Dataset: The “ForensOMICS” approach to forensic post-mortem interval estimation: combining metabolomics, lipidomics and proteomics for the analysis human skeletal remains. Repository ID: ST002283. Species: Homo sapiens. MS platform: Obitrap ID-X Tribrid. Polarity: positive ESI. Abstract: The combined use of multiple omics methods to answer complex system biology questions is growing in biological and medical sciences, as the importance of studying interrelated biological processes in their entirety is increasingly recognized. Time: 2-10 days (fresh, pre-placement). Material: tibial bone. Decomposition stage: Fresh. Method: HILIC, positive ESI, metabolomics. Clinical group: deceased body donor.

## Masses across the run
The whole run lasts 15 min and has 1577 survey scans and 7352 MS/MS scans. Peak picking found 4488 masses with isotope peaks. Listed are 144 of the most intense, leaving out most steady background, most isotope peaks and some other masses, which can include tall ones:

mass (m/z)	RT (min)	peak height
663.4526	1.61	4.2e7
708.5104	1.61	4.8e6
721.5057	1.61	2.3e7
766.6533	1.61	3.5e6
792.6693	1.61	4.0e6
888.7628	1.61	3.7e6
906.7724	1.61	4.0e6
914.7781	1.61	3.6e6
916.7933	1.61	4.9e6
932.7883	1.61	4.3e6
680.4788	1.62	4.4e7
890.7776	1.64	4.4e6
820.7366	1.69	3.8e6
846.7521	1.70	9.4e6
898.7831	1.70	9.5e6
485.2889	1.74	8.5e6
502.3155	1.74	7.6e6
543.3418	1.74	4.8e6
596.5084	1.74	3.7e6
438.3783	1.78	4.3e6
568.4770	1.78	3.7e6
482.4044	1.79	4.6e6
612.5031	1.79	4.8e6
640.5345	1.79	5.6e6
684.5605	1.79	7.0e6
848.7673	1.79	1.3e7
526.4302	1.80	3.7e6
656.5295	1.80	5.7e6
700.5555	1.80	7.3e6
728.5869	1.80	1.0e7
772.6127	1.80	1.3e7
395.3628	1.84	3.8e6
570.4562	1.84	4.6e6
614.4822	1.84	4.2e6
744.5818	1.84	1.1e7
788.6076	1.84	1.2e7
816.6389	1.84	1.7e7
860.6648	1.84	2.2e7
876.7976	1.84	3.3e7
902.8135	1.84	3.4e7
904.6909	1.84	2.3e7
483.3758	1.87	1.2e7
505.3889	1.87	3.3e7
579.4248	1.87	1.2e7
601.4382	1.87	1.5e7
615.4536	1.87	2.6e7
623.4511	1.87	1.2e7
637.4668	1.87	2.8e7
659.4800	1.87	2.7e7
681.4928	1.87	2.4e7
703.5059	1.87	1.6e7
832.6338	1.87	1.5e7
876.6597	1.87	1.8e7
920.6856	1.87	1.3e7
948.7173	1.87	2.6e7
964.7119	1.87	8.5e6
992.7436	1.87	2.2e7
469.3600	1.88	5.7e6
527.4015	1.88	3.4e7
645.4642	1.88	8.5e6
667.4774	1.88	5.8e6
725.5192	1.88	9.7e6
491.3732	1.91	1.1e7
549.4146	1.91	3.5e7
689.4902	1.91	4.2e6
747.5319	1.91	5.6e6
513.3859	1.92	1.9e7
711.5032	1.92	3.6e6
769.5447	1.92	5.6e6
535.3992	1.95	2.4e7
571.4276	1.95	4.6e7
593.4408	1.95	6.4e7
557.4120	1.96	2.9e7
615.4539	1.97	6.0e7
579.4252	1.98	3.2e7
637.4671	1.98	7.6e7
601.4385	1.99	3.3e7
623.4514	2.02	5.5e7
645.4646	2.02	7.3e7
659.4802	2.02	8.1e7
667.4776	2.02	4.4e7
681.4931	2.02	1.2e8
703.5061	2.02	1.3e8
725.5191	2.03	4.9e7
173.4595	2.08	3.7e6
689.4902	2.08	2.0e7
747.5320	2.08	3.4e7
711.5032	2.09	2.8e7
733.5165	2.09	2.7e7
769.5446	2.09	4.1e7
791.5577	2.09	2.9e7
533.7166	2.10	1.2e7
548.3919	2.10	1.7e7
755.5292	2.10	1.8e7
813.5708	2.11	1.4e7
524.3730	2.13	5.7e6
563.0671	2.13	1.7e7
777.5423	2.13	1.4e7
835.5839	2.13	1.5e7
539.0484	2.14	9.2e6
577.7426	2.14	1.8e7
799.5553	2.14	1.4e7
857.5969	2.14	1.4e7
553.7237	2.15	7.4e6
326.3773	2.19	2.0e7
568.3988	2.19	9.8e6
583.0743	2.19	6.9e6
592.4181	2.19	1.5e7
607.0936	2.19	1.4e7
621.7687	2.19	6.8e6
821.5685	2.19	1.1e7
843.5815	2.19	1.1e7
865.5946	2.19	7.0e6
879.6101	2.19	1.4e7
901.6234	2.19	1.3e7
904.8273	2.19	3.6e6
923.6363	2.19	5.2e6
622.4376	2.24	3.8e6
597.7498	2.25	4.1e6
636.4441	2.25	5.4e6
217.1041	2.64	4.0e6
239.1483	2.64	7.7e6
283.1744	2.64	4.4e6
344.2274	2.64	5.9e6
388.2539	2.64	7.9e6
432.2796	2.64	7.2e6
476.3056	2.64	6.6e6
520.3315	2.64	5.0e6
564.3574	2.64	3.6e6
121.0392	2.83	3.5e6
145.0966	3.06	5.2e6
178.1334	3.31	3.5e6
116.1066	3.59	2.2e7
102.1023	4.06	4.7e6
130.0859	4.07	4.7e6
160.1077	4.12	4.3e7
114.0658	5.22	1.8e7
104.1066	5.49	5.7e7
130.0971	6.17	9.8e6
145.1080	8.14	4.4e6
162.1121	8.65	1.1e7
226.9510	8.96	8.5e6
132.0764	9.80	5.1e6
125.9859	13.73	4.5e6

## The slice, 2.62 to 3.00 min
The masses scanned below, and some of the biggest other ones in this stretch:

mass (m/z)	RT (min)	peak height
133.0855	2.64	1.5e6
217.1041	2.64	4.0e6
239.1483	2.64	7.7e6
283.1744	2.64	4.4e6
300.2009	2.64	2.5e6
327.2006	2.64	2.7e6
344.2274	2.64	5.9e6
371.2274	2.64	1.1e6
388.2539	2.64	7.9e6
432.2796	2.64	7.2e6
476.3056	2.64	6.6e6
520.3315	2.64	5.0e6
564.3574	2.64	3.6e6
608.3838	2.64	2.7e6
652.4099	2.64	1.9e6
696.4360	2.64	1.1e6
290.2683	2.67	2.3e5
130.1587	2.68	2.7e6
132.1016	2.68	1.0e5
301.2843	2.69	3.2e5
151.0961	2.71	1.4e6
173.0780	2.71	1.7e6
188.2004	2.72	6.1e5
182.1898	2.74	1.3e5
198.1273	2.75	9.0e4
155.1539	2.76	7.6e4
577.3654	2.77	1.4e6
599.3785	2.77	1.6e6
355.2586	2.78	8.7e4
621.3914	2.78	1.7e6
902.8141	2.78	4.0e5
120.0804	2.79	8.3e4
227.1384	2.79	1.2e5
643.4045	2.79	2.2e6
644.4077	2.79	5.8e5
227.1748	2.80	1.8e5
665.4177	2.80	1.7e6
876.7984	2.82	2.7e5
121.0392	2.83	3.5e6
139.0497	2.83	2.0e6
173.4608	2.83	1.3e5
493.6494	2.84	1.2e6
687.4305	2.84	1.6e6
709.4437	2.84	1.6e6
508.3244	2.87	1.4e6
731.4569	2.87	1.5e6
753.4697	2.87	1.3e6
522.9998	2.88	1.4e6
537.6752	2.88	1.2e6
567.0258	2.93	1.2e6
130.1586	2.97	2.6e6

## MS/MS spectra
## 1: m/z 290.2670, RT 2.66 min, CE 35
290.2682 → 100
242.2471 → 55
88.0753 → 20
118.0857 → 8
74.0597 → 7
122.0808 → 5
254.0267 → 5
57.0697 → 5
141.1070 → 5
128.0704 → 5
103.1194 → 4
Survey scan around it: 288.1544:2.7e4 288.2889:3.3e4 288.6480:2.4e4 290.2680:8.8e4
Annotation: Composition C16H36NO3+; not identified further. Confidence 0.99. Class: Organonitrogen compounds.
Fragment ions:
  57.0697 = C4H9+
  74.0597 = C3H8NO+
  88.0753 = C4H10NO+
  118.0857 = C5H12NO2+ loss of C11H24O
  122.0808 = C4H12NO3+ loss of C12H24
  242.2471 = C15H32NO+ loss of CH4O2
  290.2682 = C16H36NO3+ precursor
Chance of each structure for C16H35NO3 [M+H]+:
  N,N-bis(2-hydroxyethyl)dodecan-1-amine oxide, CCCCCCCCCCCC[N+]([O-])(CCO)CCO, p=52%
  not listed, p=48%

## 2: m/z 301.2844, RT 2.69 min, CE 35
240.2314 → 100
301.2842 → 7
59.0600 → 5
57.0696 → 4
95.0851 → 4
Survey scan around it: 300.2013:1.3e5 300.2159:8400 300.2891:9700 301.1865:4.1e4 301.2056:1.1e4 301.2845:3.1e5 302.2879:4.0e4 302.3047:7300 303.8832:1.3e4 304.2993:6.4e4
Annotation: [M+H]+ of C17H36N2O2; probably lauramidopropyl dimethylamine oxide, CCCCCCCCCCCC(=O)NCCC[N+](C)(C)[O-] or a near isomer. Confidence 0.77.
Fragment ions:
  57.0696 = C4H9+
  59.0600 = C2H7N2+
  240.2314 = C15H30NO+ loss of C2H7NO
  301.2842 = C17H37N2O2+ precursor

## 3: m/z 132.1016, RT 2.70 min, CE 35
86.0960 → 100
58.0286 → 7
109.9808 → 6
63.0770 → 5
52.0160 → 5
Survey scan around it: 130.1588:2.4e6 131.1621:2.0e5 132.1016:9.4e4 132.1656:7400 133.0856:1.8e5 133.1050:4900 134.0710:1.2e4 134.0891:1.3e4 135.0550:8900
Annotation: C6H14NO2+; most likely C6H13NO2 as [M+H]+. No structure assigned. Confidence 0.84.
Fragment ions:
  58.0286 = C2H4NO+ loss of C4H10O
  86.0960 = C5H12N+ loss of CH2O2
Chance of each structure for C6H13NO2 [M+H]+:
  Isoleucine, CCC(C)C(N)C(=O)O, p=27%
  Leucine, CC(C)CC(N)C(=O)O, p=6%
  not listed, p=67%

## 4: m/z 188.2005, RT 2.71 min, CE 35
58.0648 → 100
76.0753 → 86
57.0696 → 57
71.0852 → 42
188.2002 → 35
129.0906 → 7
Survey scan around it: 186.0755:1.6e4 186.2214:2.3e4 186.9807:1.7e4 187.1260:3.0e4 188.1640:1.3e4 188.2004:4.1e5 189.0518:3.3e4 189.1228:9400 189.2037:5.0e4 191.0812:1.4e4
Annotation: C11H26NO+; most likely C11H25NO as [M+H]+. No structure assigned. Confidence 1.00. Class: Organonitrogen compounds.
Fragment ions:
  57.0696 = C4H9+ loss of C7H17NO
  58.0648 = C3H8N+ loss of C8H18O
  71.0852 = C5H11+ loss of C6H15NO
  76.0753 = C3H10NO+ loss of C8H16
  188.2002 = C11H26NO+ precursor

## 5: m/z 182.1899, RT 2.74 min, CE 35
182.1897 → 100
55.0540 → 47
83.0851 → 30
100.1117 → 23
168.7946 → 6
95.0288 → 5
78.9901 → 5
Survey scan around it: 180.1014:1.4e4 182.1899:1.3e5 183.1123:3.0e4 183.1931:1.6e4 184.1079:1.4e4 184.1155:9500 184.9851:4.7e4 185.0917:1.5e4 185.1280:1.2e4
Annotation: Composition C12H24N+; not identified further. Confidence 1.00. Class: Organonitrogen compounds.
Fragment ions:
  55.0540 = C4H7+ loss of C8H17N
  83.0851 = C6H11+ loss of C6H13N
  100.1117 = C6H14N+ loss of C6H10
  182.1897 = C12H24N+ precursor

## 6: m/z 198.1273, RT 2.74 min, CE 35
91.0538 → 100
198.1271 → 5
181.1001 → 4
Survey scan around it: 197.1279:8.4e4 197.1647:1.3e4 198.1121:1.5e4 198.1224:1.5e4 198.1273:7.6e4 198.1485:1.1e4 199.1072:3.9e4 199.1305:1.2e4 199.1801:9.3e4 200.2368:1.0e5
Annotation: Composition C14H16N+; not identified further. Confidence 1.00.
Fragment ions:
  91.0538 = C7H7+ loss of C7H9N
  181.1001 = C14H13+ loss of NH3
  198.1271 = C14H16N+ precursor

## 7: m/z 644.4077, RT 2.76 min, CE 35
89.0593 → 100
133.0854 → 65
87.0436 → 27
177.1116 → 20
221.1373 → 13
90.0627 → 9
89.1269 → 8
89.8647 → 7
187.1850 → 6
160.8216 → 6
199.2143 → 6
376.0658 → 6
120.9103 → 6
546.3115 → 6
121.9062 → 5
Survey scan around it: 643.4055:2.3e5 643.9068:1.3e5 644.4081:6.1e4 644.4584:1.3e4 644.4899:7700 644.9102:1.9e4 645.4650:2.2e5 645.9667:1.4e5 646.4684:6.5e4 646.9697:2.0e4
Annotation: Unknown. The spectrum may be mixed.

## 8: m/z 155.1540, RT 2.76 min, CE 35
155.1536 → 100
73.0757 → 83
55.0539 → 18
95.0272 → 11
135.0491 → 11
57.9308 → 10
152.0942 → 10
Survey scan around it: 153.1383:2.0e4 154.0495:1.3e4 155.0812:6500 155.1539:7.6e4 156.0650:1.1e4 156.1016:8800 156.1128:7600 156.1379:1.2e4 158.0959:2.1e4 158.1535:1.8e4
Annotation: Composition C9H19N2+; not identified further. Confidence 0.94.
Fragment ions:
  55.0539 = C4H7+ loss of C5H12N2
  73.0757 = C3H9N2+ loss of C6H10
  155.1536 = C9H19N2+ precursor
Chance of each structure for C9H18N2 [M+H]+:
  N-cyclohexyl-N-methylethanimidamide, CC(=N)N(C)C1CCCCC1, p=9%
  3-ethyl-1,4,4-trimethyl-5-methylideneimidazolidine, C=C1N(C)CN(CC)C1(C)C, p=3%
  not listed, p=88%

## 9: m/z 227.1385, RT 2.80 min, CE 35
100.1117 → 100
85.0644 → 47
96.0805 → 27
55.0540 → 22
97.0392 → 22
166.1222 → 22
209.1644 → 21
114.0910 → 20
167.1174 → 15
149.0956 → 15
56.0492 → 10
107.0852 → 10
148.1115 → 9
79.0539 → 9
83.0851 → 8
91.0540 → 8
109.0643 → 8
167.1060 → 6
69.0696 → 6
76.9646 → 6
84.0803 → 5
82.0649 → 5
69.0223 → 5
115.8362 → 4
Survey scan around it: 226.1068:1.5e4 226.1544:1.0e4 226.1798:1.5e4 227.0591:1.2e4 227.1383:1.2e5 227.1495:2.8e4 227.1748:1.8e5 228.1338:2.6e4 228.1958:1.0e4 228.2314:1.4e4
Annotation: C11H19N2O3+; most likely C11H18N2O3 as [M+H]+. No structure assigned. Confidence 0.96.
Fragment ions:
  55.0540 = C4H7+ loss of C7H12N2O3
  56.0492 = C3H6N+ loss of C8H13NO3
  69.0696 = C5H9+ loss of C6H10N2O3
  79.0539 = C6H7+ loss of C5H12N2O3
  82.0649 = C5H8N+ loss of C6H11NO3
  83.0851 = C6H11+ loss of C5H8N2O3
  84.0803 = C5H10N+ loss of C6H9NO3
  85.0644 = C5H9O+ loss of C6H10N2O2
  91.0540 = C7H7+ loss of C4H12N2O3
  96.0805 = C6H10N+ loss of C5H9NO3
  97.0392 = C4H5N2O+ loss of C7H14O2
  100.1117 = C6H14N+ loss of C5H5NO3
  107.0852 = C8H11+ loss of C3H8N2O3
  109.0643 = C7H9O+ loss of C4H10N2O2
  114.0910 = C6H12NO+ loss of C5H7NO2
  148.1115 = C10H14N+ loss of CH5NO3
  149.0956 = C10H13O+ loss of CH6N2O2
  166.1222 = C10H16NO+ loss of CH3NO2
  167.1060 = C10H15O2+ loss of CH4N2O
  167.1174 = C9H15N2O+ loss of C2H4O2

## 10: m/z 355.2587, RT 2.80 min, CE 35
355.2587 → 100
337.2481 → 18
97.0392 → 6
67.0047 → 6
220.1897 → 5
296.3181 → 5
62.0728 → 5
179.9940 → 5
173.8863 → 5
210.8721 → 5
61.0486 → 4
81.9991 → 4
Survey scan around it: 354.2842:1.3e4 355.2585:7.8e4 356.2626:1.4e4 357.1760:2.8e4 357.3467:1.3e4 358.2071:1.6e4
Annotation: Losses from the precursor: H2O to 337.2481. Tentative formulas, best first: C19H35N2O4+ 0.77. Top candidate: [M+H]+ of C19H34N2O4. If C19H35N2O4+: fragments: 337.2481 C19H33N2O3+, 220.1897 C11H26NO3+, 97.0392 C4H5N2O+.

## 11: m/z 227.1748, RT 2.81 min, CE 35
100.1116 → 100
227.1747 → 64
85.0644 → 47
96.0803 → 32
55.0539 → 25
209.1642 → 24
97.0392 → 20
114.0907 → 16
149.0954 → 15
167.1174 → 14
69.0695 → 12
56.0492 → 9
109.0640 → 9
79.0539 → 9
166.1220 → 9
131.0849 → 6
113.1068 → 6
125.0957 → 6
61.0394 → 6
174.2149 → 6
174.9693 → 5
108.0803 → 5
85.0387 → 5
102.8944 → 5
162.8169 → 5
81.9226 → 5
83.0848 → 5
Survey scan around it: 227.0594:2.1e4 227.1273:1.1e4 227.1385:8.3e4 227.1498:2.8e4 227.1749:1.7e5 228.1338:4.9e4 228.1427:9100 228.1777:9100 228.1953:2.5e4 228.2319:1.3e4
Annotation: Composition C12H23N2O2+; not identified further. Confidence 0.99.
Fragment ions:
  55.0539 = C4H7+ loss of C8H16N2O2
  56.0492 = C3H6N+ loss of C9H17NO2
  69.0695 = C5H9+ loss of C7H14N2O2
  79.0539 = C6H7+ loss of C6H16N2O2
  83.0848 = C6H11+ loss of C6H12N2O2
  85.0387 = C3H5N2O+ loss of C9H18O
  85.0644 = C5H9O+ loss of C7H14N2O
  96.0803 = C6H10N+ loss of C6H13NO2
  97.0392 = C4H5N2O+ loss of C8H18O
  100.1116 = C6H14N+ loss of C6H9NO2
  108.0803 = C7H10N+ loss of C5H13NO2
  109.0640 = C7H9O+ loss of C5H14N2O
  113.1068 = C6H13N2+ loss of C6H10O2
  114.0907 = C6H12NO+ loss of C6H11NO
  125.0957 = C8H13O+ loss of C4H10N2O
  131.0849 = C10H11+
  149.0954 = C10H13O+
  166.1220 = C10H16NO+ loss of C2H7NO
  167.1174 = C9H15N2O+ loss of C3H8O
  209.1642 = C12H21N2O+ loss of H2O
  227.1747 = C12H23N2O2+ precursor

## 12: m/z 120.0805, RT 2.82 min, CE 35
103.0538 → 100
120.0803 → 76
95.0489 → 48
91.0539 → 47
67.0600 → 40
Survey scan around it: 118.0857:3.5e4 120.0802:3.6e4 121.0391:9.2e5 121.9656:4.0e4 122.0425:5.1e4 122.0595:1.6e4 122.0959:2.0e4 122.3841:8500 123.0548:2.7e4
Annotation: Composition C8H10N+; not identified further. May be an in-source fragment. Confidence 1.00.
Fragment ions:
  91.0539 = C7H7+ loss of CH3N
  103.0538 = C8H7+ loss of NH3
  120.0803 = C8H10N+ precursor

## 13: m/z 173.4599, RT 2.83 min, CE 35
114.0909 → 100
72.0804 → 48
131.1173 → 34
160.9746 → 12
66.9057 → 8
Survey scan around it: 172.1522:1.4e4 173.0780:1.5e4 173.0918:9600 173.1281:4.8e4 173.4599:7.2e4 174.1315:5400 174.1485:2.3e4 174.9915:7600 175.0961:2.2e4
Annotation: Unassigned. The spectrum may be mixed.

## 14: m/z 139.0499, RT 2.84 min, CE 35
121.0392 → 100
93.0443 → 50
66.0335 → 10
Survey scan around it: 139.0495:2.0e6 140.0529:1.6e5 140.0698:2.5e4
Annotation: C6H7N2O2+; most likely C6H6N2O2 as [M+H]+. No structure assigned. Confidence 1.00.
Fragment ions:
  66.0335 = C4H4N+ loss of C2H3NO2
  93.0443 = C5H5N2+ loss of CH2O2
  121.0392 = C6H5N2O+ loss of H2O
Chance of each structure for C6H6N2O2 [M+H]+:
  Urocanic acid, O=C(O)C=Cc1cnc[nH]1, p=24%
  2-aminonicotinic acid, Nc1ncccc1C(=O)O, p=9%
  not listed, p=67%

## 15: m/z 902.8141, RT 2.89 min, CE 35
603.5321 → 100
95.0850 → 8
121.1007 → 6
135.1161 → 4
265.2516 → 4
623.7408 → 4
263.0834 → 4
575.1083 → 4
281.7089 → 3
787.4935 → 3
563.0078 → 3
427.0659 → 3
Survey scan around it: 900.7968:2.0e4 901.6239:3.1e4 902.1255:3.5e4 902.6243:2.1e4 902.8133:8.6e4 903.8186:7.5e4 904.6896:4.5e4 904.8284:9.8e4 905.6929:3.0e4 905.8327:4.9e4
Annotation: Lipid: TG 54:3 (C57H104O6, [M+NH4]+).
Fragment ions:
  95.0850 = C7H11+
  121.1007 = C9H13+
  135.1161 = C10H15+
  603.5321 = C39H71O4+

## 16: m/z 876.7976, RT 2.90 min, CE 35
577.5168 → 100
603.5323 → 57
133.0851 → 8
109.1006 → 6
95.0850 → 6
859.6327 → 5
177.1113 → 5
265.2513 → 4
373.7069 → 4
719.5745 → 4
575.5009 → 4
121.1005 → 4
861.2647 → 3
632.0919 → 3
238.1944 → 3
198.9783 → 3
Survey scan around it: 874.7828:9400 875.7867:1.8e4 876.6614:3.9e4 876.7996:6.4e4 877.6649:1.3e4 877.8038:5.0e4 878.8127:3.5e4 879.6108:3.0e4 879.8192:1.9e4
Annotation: Lipid: TG 52:2 (C55H102O6, [M+NH4]+). Sum composition; the individual chains are not resolved.
Fragment ions:
  95.0850 = C7H11+
  109.1006 = C8H13+
  265.2513 = C18H33O+
  577.5168 = C37H69O4+
  603.5323 = C39H71O4+

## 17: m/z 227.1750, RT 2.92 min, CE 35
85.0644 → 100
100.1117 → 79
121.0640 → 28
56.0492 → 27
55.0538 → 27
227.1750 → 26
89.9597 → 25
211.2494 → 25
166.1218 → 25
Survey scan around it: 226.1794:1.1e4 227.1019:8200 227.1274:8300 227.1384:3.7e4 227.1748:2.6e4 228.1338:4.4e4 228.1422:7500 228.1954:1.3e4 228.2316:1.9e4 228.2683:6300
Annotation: C12H23N2O2+; most likely C12H22N2O2 as [M+H]+. No structure assigned. Confidence 0.93.
Fragment ions:
  55.0538 = C4H7+ loss of C8H16N2O2
  56.0492 = C3H6N+ loss of C9H17NO2
  85.0644 = C5H9O+ loss of C7H14N2O
  100.1117 = C6H14N+ loss of C6H9NO2
  121.0640 = C8H9O+
  166.1218 = C10H16NO+ loss of C2H7NO
  227.1750 = C12H23N2O2+ precursor
Chance of each structure for C12H22N2O2 [M+H]+:
  1-cyclohexyl-3-(4-oxopentyl)urea, CC(=O)CCCNC(=O)NC1CCCCC1, p=26%
  1-cyclohexyl-3-(oxolan-2-ylmethyl)urea, O=C(NCC1CCCO1)NC1CCCCC1, p=10%
  1,8-diazacyclotetradecane-2,7-dione, O=C1CCCCC(=O)NCCCCCCN1, p=4%
  not listed, p=60%

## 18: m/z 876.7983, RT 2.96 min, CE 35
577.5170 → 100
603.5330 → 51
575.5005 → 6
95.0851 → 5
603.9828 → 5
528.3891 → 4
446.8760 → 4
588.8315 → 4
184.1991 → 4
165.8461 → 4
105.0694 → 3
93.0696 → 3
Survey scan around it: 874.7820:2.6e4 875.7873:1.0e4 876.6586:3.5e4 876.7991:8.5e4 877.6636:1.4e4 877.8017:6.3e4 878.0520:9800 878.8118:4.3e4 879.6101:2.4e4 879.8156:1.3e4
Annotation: Lipid: TG 52:2 (C55H102O6, [M+NH4]+).
Fragment ions:
  95.0851 = C7H11+
  575.5005 = C37H67O4+
  577.5170 = C37H69O4+
  603.5330 = C39H71O4+

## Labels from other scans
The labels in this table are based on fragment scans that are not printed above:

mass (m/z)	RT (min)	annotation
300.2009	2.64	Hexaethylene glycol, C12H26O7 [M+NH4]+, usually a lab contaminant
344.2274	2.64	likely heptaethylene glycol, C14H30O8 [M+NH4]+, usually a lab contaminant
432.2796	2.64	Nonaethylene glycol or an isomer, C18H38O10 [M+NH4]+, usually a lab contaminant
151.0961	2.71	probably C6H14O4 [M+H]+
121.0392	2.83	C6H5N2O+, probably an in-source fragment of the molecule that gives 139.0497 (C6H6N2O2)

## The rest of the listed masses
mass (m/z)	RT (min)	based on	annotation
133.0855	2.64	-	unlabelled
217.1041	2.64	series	likely an ethoxylated polymer, in a series with steps of C2H4O
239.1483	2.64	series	likely an ethoxylated polymer, in a series with steps of C2H4O
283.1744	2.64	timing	probably [M+H]+ of the molecule that gives 300.2009 (Hexaethylene glycol), usually a lab contaminant
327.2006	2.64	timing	probably [M+H]+ of the molecule that gives 344.2274 (likely heptaethylene glycol), usually a lab contaminant
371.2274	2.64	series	likely an ethoxylated polymer, in a series with steps of C2H4O
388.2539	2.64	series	likely an ethoxylated polymer, in a series with steps of C2H4O
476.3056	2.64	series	likely an ethoxylated polymer, in a series with steps of C2H4O
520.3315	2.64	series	likely an ethoxylated polymer, in a series with steps of C2H4O
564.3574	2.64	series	likely an ethoxylated polymer, in a series with steps of C2H4O
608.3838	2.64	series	likely an ethoxylated polymer, in a series with steps of C2H4O
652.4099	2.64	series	likely an ethoxylated polymer, in a series with steps of C2H4O
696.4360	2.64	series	likely an ethoxylated polymer, in a series with steps of C2H4O
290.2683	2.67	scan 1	C16H36NO3+
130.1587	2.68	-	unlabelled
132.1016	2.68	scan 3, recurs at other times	probably C6H13NO2 [M+H]+ (perhaps background, or a peak's tail)
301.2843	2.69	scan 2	likely lauramidopropyl dimethylamine oxide or an isomer, C17H36N2O2 [M+H]+, usually a lab contaminant
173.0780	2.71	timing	probably [M+Na]+ of the molecule that gives 151.0961 (C6H14O4)
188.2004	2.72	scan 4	probably C11H25NO [M+H]+
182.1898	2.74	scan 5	C12H24N+
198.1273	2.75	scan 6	C14H16N+
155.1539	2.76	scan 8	C9H19N2+
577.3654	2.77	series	likely an ethoxylated polymer, in a series with steps of C2H4O
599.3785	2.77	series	likely an ethoxylated polymer, in a series with steps of C2H4O
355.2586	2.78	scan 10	unlabelled
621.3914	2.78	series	likely an ethoxylated polymer, in a series with steps of C2H4O
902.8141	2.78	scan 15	TG 54:3, C57H104O6 [M+NH4]+
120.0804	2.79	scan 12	C8H10N+
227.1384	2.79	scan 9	probably C11H18N2O3 [M+H]+
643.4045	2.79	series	likely an ethoxylated polymer, in a series with steps of C2H4O
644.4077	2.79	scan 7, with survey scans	probably an isotope peak of 643.4045
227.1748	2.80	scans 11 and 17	probably C12H22N2O2 [M+H]+
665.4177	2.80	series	likely an ethoxylated polymer, in a series with steps of C2H4O
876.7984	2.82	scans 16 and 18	TG 52:2, C55H102O6 [M+NH4]+
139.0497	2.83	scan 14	probably C6H6N2O2 [M+H]+
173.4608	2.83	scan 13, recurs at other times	unlabelled (perhaps background, or a peak's tail)
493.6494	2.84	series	likely an ethoxylated polymer, in a series with steps of C2H4O
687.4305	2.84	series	likely an ethoxylated polymer, in a series with steps of C2H4O
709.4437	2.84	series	likely an ethoxylated polymer, in a series with steps of C2H4O
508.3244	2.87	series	likely an ethoxylated polymer, in a series with steps of C2H4O
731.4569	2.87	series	likely an ethoxylated polymer, in a series with steps of C2H4O
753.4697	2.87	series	likely an ethoxylated polymer, in a series with steps of C2H4O
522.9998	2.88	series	likely an ethoxylated polymer, in a series with steps of C2H4O
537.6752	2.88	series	likely an ethoxylated polymer, in a series with steps of C2H4O
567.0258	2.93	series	likely an ethoxylated polymer, in a series with steps of C2H4O
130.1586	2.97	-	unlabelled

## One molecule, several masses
- At 2.64 min, 2 masses probably come from one molecule, likely heptaethylene glycol (C14H30O8), usually a lab contaminant: 344.2274 [M+NH4]+ and 327.2006 [M+H]+.
- At 2.64 min, 2 masses probably come from one molecule, Hexaethylene glycol (C12H26O7), usually a lab contaminant: 300.2009 [M+NH4]+ and 283.1744 [M+H]+.
- At 2.71 min, 2 masses probably come from one molecule, C6H14O4: 151.0961 [M+H]+ and 173.0780 [M+Na]+.
- At 2.83 min, 2 masses probably come from one molecule, C6H6N2O2: 139.0497 [M+H]+ and 121.0392 fragment.